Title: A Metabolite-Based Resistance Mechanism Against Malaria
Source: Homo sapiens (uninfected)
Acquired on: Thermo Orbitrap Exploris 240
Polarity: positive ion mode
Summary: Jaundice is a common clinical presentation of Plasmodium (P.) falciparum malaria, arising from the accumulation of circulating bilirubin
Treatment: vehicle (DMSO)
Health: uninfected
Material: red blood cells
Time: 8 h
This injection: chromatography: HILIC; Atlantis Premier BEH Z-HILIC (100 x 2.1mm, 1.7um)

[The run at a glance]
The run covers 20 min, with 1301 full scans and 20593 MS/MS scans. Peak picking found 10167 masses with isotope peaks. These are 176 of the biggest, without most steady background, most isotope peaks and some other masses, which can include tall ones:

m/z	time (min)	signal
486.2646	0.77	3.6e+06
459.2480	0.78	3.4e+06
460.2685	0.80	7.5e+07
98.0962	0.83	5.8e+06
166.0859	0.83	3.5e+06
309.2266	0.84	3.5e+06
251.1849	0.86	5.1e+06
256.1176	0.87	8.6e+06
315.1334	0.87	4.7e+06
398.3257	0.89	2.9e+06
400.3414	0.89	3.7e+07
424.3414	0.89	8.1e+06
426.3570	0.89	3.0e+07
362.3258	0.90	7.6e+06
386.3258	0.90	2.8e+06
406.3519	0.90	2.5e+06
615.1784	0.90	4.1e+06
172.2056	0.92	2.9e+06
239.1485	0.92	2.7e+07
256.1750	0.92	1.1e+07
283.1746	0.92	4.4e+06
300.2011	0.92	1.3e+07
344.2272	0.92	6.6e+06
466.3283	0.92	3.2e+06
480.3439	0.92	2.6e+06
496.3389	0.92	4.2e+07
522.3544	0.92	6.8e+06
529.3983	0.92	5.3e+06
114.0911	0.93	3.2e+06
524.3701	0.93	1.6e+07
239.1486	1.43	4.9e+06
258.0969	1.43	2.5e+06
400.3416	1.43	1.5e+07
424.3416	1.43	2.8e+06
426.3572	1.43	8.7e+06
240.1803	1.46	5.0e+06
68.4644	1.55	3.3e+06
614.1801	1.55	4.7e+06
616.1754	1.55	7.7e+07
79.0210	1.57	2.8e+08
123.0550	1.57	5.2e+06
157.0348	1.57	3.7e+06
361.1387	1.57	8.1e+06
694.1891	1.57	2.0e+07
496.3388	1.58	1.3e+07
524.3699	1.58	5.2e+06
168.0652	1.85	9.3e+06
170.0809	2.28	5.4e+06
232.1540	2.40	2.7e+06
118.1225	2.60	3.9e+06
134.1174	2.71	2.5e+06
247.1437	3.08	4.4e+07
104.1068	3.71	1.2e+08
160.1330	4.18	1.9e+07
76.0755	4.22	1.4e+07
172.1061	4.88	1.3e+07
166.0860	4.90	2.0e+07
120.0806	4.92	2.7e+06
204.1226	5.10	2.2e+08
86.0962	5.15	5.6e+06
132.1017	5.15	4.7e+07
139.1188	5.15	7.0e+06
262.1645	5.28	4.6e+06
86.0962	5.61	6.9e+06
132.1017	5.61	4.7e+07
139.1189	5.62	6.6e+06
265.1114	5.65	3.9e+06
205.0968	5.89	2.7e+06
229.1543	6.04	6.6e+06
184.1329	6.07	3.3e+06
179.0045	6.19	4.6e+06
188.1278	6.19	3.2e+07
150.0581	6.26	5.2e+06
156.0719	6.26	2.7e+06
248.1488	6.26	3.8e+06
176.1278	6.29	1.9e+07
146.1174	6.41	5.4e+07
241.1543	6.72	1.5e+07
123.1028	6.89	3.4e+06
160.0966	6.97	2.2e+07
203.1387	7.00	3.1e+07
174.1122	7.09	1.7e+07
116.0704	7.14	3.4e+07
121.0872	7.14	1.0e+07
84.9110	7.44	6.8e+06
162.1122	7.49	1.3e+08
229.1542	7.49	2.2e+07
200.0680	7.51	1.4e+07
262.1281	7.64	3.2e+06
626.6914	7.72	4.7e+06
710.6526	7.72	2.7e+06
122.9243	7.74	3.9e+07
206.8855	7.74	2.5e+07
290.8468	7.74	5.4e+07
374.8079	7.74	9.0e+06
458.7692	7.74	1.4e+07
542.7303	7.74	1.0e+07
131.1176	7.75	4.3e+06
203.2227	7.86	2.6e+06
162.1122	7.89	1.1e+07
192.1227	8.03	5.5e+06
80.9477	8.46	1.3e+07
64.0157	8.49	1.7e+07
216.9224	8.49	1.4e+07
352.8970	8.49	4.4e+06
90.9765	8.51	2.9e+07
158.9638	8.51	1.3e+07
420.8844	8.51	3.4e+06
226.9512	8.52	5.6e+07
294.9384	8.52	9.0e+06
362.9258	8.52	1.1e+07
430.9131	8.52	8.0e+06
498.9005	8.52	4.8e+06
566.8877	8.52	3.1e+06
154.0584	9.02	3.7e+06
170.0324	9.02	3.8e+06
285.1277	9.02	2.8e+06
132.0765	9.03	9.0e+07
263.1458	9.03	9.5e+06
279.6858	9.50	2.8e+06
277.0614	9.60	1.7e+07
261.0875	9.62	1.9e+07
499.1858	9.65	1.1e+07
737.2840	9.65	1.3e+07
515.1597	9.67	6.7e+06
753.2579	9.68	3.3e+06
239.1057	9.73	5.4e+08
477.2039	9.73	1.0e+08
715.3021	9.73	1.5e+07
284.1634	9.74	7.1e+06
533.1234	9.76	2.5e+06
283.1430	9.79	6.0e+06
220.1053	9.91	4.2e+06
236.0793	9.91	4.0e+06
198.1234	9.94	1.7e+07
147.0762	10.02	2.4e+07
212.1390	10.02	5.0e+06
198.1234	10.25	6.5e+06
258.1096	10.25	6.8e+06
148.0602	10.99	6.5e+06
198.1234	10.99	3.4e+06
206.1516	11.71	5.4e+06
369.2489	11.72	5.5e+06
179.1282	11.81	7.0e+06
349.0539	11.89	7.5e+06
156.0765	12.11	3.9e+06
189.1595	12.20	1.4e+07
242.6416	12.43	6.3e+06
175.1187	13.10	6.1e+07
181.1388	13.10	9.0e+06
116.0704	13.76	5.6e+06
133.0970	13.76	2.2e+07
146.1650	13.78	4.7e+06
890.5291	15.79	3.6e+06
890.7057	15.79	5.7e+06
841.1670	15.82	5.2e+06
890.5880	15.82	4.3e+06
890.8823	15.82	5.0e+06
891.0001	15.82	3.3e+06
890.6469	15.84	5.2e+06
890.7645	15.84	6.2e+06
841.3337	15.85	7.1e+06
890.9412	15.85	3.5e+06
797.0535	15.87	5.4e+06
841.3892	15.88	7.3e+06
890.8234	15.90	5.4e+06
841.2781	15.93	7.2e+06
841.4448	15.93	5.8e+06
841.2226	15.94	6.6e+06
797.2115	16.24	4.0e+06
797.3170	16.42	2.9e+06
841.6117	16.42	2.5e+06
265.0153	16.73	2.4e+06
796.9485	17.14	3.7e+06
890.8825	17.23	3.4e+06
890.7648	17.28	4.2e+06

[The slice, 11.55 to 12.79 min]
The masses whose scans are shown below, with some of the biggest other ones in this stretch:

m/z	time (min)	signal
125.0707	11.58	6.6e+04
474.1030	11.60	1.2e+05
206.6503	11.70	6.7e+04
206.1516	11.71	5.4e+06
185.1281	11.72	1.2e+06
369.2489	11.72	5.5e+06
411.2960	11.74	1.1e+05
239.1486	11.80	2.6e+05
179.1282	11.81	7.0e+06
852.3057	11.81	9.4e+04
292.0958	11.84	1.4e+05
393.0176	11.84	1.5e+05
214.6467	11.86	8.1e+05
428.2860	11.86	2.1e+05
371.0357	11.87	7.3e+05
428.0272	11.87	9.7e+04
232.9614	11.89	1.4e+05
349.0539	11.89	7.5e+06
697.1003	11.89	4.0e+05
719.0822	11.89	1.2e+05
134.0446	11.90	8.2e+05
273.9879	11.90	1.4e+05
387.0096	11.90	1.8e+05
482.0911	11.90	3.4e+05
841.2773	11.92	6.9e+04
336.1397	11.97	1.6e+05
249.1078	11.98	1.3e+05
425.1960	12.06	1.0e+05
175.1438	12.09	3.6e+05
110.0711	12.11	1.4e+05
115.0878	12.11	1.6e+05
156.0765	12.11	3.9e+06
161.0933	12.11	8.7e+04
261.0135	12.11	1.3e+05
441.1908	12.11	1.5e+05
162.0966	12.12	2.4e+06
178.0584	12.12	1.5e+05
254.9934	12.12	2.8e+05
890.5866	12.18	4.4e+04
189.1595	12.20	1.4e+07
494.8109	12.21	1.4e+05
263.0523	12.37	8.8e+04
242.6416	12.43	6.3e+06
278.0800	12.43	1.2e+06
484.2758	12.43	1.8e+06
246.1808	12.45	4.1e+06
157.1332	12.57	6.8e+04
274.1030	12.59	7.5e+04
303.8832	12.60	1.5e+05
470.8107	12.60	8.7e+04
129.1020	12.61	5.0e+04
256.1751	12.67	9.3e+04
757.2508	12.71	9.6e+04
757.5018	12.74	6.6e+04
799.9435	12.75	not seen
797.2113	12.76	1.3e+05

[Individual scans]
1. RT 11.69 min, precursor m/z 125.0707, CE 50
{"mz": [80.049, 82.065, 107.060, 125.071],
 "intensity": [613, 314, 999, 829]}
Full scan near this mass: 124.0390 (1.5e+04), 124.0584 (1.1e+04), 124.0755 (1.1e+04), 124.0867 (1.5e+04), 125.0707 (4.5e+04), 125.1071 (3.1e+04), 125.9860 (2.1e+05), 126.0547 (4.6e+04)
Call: Likely formula C6H8N2O ([M+H]+, ion C6H9N2O+). Estimated probability 0.96.
Peak formulas, by exact mass:
125.071 C6H9N2O+ (precursor)
107.060 C6H7N2+ (loss of H2O)
82.065 C5H8N+ (loss of HNCO)
80.049 C5H6N+ (loss of CH3NO)
Structure candidates for C6H8N2O [M+H]+, most likely first:
2,4-diaminophenol, Nc1ccc(O)c(N)c1 (0.21)
something else (0.79)

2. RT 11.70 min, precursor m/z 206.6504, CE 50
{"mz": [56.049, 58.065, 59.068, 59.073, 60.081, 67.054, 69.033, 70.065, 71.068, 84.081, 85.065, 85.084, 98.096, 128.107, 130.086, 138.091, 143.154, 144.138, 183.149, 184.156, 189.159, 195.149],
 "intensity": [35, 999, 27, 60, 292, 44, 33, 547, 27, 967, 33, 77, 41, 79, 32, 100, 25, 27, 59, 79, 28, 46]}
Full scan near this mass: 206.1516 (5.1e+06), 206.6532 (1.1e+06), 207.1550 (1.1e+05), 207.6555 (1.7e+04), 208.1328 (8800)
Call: Unknown. The spectrum may be mixed.

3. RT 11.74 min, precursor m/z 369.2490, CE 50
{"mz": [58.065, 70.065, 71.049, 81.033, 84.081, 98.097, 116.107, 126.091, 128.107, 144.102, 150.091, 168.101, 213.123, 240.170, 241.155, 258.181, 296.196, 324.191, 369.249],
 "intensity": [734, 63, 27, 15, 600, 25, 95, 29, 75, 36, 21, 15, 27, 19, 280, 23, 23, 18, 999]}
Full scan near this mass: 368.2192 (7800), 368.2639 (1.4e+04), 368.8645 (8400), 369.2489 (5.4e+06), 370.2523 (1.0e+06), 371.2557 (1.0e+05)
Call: Tentative composition C18H33N4O4+. Estimated probability 0.77.
Peak formulas, by exact mass:
369.249 C18H33N4O4+ (precursor)
241.155 C12H21N2O3+
144.102 C7H14NO2+
128.107 C7H14NO+
116.107 C6H14NO+
84.081 C5H10N+
70.065 C4H8N+
58.065 C3H8N+

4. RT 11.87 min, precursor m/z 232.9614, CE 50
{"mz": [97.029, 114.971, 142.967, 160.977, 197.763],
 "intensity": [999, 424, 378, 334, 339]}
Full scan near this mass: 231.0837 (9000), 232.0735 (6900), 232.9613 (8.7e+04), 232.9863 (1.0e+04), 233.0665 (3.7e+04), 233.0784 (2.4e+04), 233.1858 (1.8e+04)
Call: Likely inorganic or metal-containing ion. Estimated probability 0.65. The spectrum may be mixed.

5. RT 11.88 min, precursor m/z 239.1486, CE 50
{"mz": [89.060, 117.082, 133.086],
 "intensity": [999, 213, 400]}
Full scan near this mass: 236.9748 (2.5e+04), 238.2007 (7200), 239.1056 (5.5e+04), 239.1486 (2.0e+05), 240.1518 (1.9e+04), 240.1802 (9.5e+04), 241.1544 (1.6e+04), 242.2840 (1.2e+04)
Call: Composition C10H23O6+; not identified further. Estimated probability 0.98.
Peak formulas, by exact mass:
133.086 C6H13O3+
89.060 C4H9O2+
Structure candidates for C10H22O6 [M+H]+, most likely first:
pentaethylene glycol, OCCOCCOCCOCCOCCO (0.48)
something else (0.52)

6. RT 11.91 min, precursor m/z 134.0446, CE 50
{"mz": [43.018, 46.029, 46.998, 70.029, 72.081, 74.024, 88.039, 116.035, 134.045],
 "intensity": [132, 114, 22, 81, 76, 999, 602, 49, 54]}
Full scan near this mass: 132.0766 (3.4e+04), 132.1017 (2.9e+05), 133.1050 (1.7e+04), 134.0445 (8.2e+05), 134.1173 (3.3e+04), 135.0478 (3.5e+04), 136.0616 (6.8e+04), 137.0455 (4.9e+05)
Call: Level 2: Aspartic acid | C4H7NO4 | [M+H]+ | NC(CC(=O)O)C(=O)O. Compound class: Organic acids and derivatives / Carboxylic acids and derivatives.
Peak formulas, by exact mass:
134.045 C4H8NO4+ (precursor)
116.035 C4H6NO3+ (loss of H2O)
88.039 C3H6NO2+ (loss of CH2O2)
74.024 C2H4NO2+ (loss of C2H4O2)
70.029 C3H4NO+ (loss of CH2O2 + H2O)
46.029 CH4NO+ (loss of C3H4O3)
43.018 C2H3O+ (loss of C2H5NO3)

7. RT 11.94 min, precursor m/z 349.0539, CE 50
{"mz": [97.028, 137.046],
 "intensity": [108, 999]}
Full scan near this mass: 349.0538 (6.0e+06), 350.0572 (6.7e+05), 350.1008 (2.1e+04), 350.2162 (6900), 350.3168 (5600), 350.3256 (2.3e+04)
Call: [M+H]+, C10H13N4O8P, OP(=O)(O)OCC1OC(n2cnc3c(O)ncnc32)C(O)C1O, Inosine-5'-monophosphate [level 2]. Belongs to Nucleosides, nucleotides, and analogues / Purine nucleotides.
Peak formulas, by exact mass:
137.046 C5H5N4O+ from *n1cnc2c(O)ncnc21
97.028 C5H5O2+

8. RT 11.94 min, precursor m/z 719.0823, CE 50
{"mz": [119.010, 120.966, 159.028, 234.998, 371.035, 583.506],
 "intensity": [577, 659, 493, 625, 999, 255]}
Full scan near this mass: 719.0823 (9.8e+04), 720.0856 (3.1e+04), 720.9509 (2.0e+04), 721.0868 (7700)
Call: Appears at about the same time as scan 7, and the two masses fit one molecule, C10H13N4O8P, as [M+H]+ there and [2M+Na]+ here. So this ion is probably C20H26N8NaO16P2+.
Peak formulas, by exact mass:
119.010 C5H4NaO2+

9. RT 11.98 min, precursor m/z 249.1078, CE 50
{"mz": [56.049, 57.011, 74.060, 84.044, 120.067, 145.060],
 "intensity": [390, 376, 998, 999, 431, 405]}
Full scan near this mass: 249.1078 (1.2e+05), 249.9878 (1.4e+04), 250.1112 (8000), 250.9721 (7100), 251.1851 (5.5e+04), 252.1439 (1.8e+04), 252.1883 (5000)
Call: Likely formula C9H16N2O6 ([M+H]+, ion C9H17N2O6+). Estimated probability 0.97. Class: Carboxylic acids and derivatives.
Peak formulas, by exact mass:
145.060 C5H9N2O3+
84.044 C4H6NO+
74.060 C3H8NO+
56.049 C3H6N+
Structure candidates for C9H16N2O6 [M+H]+, most likely first:
gamma-glutamylthreonine, CC(O)C(NC(=O)CCC(N)C(=O)O)C(=O)O (0.10)
Glu-Thr, CC(O)C(NC(=O)C(N)CCC(=O)O)C(=O)O (0.08)
something else (0.82)

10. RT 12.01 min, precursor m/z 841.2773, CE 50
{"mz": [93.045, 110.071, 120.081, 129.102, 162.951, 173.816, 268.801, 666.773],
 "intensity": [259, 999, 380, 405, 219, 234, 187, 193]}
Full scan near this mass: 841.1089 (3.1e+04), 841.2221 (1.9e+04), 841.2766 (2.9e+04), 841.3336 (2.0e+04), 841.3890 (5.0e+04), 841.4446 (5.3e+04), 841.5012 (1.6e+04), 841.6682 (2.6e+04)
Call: By mass alone: 129.102 C6H13N2O+, 110.071 C5H8N3+, 93.045 C5H5N2+. The spectrum may be mixed.

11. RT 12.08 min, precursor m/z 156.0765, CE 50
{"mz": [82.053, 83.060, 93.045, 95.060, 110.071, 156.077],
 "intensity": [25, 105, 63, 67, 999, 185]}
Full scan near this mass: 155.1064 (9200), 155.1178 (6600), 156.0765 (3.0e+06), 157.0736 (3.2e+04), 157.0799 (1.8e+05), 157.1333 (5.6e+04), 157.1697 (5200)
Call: Level 2: histidine | C6H9N3O2 | [M+H]+ | NC(Cc1cnc[nH]1)C(=O)O. Compound class: Carboxylic acids and derivatives.
Peak formulas, by exact mass:
156.077 C6H10N3O2+ (precursor)
110.071 C5H8N3+ histidine immonium
95.060 C5H7N2+ (loss of CH3NO2)
93.045 C5H5N2+ (loss of CH5NO2)
83.060 C4H7N2+ from *Cc1cnc[nH]1

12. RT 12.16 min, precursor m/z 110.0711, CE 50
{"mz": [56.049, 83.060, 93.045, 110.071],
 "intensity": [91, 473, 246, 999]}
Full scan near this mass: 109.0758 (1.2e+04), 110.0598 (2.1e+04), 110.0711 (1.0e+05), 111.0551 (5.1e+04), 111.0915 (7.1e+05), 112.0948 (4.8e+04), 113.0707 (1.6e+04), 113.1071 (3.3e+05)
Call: Comes out with scan 11, which has this ion among its fragments, so it may be a piece formed before the scan. Without that clue: Composition C5H8N3+; not identified further. May be an in-source fragment. Estimated probability 1.00.
Peak formulas, by exact mass:
110.071 C5H8N3+ (precursor)
93.045 C5H5N2+ (loss of NH3)
83.060 C4H7N2+ (loss of HCN)
56.049 C3H6N+ (loss of C2H2N2)

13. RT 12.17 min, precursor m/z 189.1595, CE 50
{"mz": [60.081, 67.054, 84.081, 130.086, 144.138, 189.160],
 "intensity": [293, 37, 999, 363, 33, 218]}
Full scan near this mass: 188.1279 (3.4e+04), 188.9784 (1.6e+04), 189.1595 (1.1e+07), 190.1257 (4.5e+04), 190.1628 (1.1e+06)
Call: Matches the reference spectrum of Nepsilon,nepsilon,nepsilon-trimethyllysine. Formula C9H20N2O2, ion [M+H]+, structure C[N+](C)(C)CCCCC(N)C(=O)[O-]. (Carboxylic acids and derivatives).
Peak formulas, by exact mass:
189.160 C9H21N2O2+ (precursor)
144.138 C8H18NO+ (loss of CH3NO)
130.086 C6H12NO2+ (loss of C3H9N)
84.081 C5H10N+
67.054 C5H7+
60.081 C3H10N+ protonated trimethylamine

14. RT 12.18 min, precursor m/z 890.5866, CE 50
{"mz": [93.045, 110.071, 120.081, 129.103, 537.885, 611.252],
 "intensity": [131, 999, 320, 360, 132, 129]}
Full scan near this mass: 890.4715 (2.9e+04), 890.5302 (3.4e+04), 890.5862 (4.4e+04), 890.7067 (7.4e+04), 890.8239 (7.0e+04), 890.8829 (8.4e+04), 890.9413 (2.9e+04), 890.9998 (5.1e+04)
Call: By mass alone: 120.081 C8H10N+, 110.071 C5H8N3+, 93.045 C5H5N2+. The spectrum may be mixed.

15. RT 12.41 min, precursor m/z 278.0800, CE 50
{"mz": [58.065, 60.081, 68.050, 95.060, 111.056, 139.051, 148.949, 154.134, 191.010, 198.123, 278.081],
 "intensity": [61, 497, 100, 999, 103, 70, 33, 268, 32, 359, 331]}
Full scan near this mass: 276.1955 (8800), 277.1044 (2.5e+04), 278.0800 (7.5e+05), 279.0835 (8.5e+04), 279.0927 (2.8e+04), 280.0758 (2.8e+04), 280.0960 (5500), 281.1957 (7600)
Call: Likely formula C9H16N3O5S ([M]+, ion C9H16N3O5S+). Estimated probability 0.93. Class: Carboxylic acids and derivatives.
Peak formulas, by exact mass:
278.081 C9H16N3O5S+ (precursor)
198.123 C9H16N3O2+ (loss of SO3)
154.134 C8H16N3+
139.051 C6H7N2O2+
111.056 C5H7N2O+
95.060 C5H7N2+
68.050 C4H6N+
60.081 C3H10N+
58.065 C3H8N+
Structure candidates, most likely first:
C[N+](C)(C)C(Cc1cnc(S(=O)(=O)O)[nH]1)C(=O)[O-] as [M]+ (0.15)
C[N+](C)(C)C(Cc1cn(S(=O)(=O)O)cn1)C(=O)O as [M]+ (in silico) (0.09)
something else (0.76)

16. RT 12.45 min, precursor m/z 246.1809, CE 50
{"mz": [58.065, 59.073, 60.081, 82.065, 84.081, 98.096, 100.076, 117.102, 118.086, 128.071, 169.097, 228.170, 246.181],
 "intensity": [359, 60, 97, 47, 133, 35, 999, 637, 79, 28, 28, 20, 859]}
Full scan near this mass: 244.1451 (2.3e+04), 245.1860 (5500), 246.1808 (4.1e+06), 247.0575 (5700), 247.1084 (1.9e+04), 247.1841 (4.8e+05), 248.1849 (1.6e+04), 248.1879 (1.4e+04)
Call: Likely formula C11H24N3O3 ([M]+, ion C11H24N3O3+). Estimated probability 0.70. Class: Carboxylic acids and derivatives.
Peak formulas, by exact mass:
246.181 C11H24N3O3+ (precursor)
118.086 C5H12NO2+
117.102 C5H13N2O+
100.076 C5H10NO+
84.081 C5H10N+
82.065 C5H8N+
60.081 C3H10N+
58.065 C3H8N+
Structure candidates for C11H24N3O3 [M]+, most likely first:
C[N+](C)(C)CC(=O)NCCCCC(N)C(=O)O (0.22)
C[N+](C)(C)CC(=O)NC(CCCCN)C(=O)O (in silico) (0.12)
something else (0.66)

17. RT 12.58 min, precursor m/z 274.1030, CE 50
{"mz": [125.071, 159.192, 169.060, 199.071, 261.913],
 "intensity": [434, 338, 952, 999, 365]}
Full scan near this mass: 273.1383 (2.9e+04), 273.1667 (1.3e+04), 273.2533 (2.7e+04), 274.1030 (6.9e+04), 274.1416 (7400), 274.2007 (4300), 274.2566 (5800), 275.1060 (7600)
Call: Tentative composition C10H16N3O6+. Estimated probability 0.82.
Peak formulas, by exact mass:
199.071 C8H11N2O4+ (loss of C2H5NO2)
169.060 C7H9N2O3+
125.071 C6H9N2O+

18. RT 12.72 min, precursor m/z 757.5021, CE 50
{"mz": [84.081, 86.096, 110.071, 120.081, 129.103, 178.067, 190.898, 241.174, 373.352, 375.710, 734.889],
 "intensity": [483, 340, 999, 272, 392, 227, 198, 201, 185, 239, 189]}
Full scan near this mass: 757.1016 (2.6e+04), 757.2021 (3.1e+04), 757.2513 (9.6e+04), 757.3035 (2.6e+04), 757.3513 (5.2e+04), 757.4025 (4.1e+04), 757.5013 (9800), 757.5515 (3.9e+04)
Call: By mass alone: 120.081 C8H10N+, 110.071 C5H8N3+, 86.096 C5H12N+, 84.081 C5H10N+. The spectrum may be mixed.

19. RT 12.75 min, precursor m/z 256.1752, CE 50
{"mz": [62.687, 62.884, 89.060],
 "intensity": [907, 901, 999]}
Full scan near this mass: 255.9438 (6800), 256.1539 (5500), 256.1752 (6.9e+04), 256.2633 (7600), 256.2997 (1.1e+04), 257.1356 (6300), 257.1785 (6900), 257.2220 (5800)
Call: Composition C10H26NO6+; not identified further. This ion alone may not settle the call. Much of the strong signal is not assigned to this ion.

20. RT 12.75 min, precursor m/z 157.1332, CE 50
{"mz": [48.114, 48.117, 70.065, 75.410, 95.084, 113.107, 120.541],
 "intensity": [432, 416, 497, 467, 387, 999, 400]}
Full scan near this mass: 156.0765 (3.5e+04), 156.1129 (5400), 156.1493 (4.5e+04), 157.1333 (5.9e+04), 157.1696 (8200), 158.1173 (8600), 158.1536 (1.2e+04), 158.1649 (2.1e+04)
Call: Composition C8H17N2O+; not identified further.

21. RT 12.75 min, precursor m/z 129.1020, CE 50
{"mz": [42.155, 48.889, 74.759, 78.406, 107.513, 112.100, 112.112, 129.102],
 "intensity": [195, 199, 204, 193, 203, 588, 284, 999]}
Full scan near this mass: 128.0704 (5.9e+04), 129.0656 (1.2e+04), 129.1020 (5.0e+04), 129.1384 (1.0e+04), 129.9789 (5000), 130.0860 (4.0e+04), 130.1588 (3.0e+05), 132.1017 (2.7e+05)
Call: Likely formula C6H12N2O ([M+H]+, ion C6H13N2O+).

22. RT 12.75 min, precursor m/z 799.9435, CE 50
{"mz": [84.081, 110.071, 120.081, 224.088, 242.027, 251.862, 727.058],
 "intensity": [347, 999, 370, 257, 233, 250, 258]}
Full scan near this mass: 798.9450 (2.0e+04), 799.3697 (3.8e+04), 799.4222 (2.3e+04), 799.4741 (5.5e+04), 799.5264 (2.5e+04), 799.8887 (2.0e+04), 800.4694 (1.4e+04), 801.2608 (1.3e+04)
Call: By mass alone: 120.081 C8H10N+, 110.071 C5H8N3+, 84.081 C5H10N+.

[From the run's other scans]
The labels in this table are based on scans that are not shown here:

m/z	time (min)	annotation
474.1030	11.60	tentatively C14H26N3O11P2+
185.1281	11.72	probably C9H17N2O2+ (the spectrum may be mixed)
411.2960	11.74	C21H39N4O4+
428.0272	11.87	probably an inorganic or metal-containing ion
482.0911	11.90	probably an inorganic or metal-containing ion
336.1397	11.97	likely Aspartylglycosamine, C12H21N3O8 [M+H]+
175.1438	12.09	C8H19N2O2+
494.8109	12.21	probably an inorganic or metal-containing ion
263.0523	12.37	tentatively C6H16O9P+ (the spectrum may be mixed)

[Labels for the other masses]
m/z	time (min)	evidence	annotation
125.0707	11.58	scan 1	probably C6H8N2O [M+H]+
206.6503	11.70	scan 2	no label
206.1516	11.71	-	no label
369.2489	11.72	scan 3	tentatively C18H33N4O4+
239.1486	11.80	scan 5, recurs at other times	C10H23O6+ (perhaps background, or a peak's tail)
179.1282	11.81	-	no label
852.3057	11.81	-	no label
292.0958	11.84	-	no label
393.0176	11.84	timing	probably [M+2Na-H]+ of the molecule that gives 349.0539 (putatively Inosine-5'-monophosphate)
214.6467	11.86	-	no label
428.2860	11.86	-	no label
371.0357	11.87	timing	probably [M+Na]+ of the molecule that gives 349.0539 (putatively Inosine-5'-monophosphate)
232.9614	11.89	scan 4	probably an inorganic or metal-containing ion
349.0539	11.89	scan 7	putatively Inosine-5'-monophosphate, C10H13N4O8P [M+H]+
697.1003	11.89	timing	probably [2M+H]+ of the molecule that gives 349.0539 (putatively Inosine-5'-monophosphate)
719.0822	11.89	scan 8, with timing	probably [2M+Na]+ of the molecule that gives 349.0539 (putatively Inosine-5'-monophosphate)
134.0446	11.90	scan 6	putatively Aspartic acid, C4H7NO4 [M+H]+
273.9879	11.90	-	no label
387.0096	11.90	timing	probably [M+K]+ of the molecule that gives 349.0539 (putatively Inosine-5'-monophosphate)
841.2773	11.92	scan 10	no label
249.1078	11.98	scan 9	probably C9H16N2O6 [M+H]+
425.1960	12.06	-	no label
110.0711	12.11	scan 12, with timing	C5H8N3+, probably an in-source fragment of the molecule that gives 156.0765 (putatively histidine)
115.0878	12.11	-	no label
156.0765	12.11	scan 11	putatively histidine, C6H9N3O2 [M+H]+
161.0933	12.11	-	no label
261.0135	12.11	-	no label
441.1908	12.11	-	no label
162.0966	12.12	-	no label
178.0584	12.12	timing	probably [M+Na]+ of the molecule that gives 156.0765 (putatively histidine)
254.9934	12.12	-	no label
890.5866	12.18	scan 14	no label
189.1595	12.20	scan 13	putatively Nepsilon,nepsilon,nepsilon-trimethyllysine, C9H20N2O2 [M+H]+
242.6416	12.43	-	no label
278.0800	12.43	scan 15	probably C9H16N3O5S [M]+
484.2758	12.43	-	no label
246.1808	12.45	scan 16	probably C11H24N3O3 [M]+
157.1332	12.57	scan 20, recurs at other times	probably C8H17N2O+ (perhaps background, or a peak's tail)
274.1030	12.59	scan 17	tentatively C10H16N3O6+
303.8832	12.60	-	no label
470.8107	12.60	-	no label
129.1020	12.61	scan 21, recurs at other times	probably C6H12N2O [M+H]+ (perhaps background, or a peak's tail)
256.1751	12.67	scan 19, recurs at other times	probably C10H26NO6+ (the spectrum may be mixed) (perhaps background, or a peak's tail)
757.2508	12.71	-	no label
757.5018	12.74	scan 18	no label
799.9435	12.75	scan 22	no label
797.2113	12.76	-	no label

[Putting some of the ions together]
- At 11.89 min, 6 masses probably come from one molecule, putatively Inosine-5'-monophosphate (C10H13N4O8P): 349.0539 [M+H]+, 371.0357 [M+Na]+, 387.0096 [M+K]+, 393.0176 [M+2Na-H]+, 697.1003 [2M+H]+ and 719.0822 [2M+Na]+.
- At 12.11 min, 3 masses probably come from one molecule, putatively histidine (C6H9N3O2): 156.0765 [M+H]+, 178.0584 [M+Na]+ and 110.0711 fragment.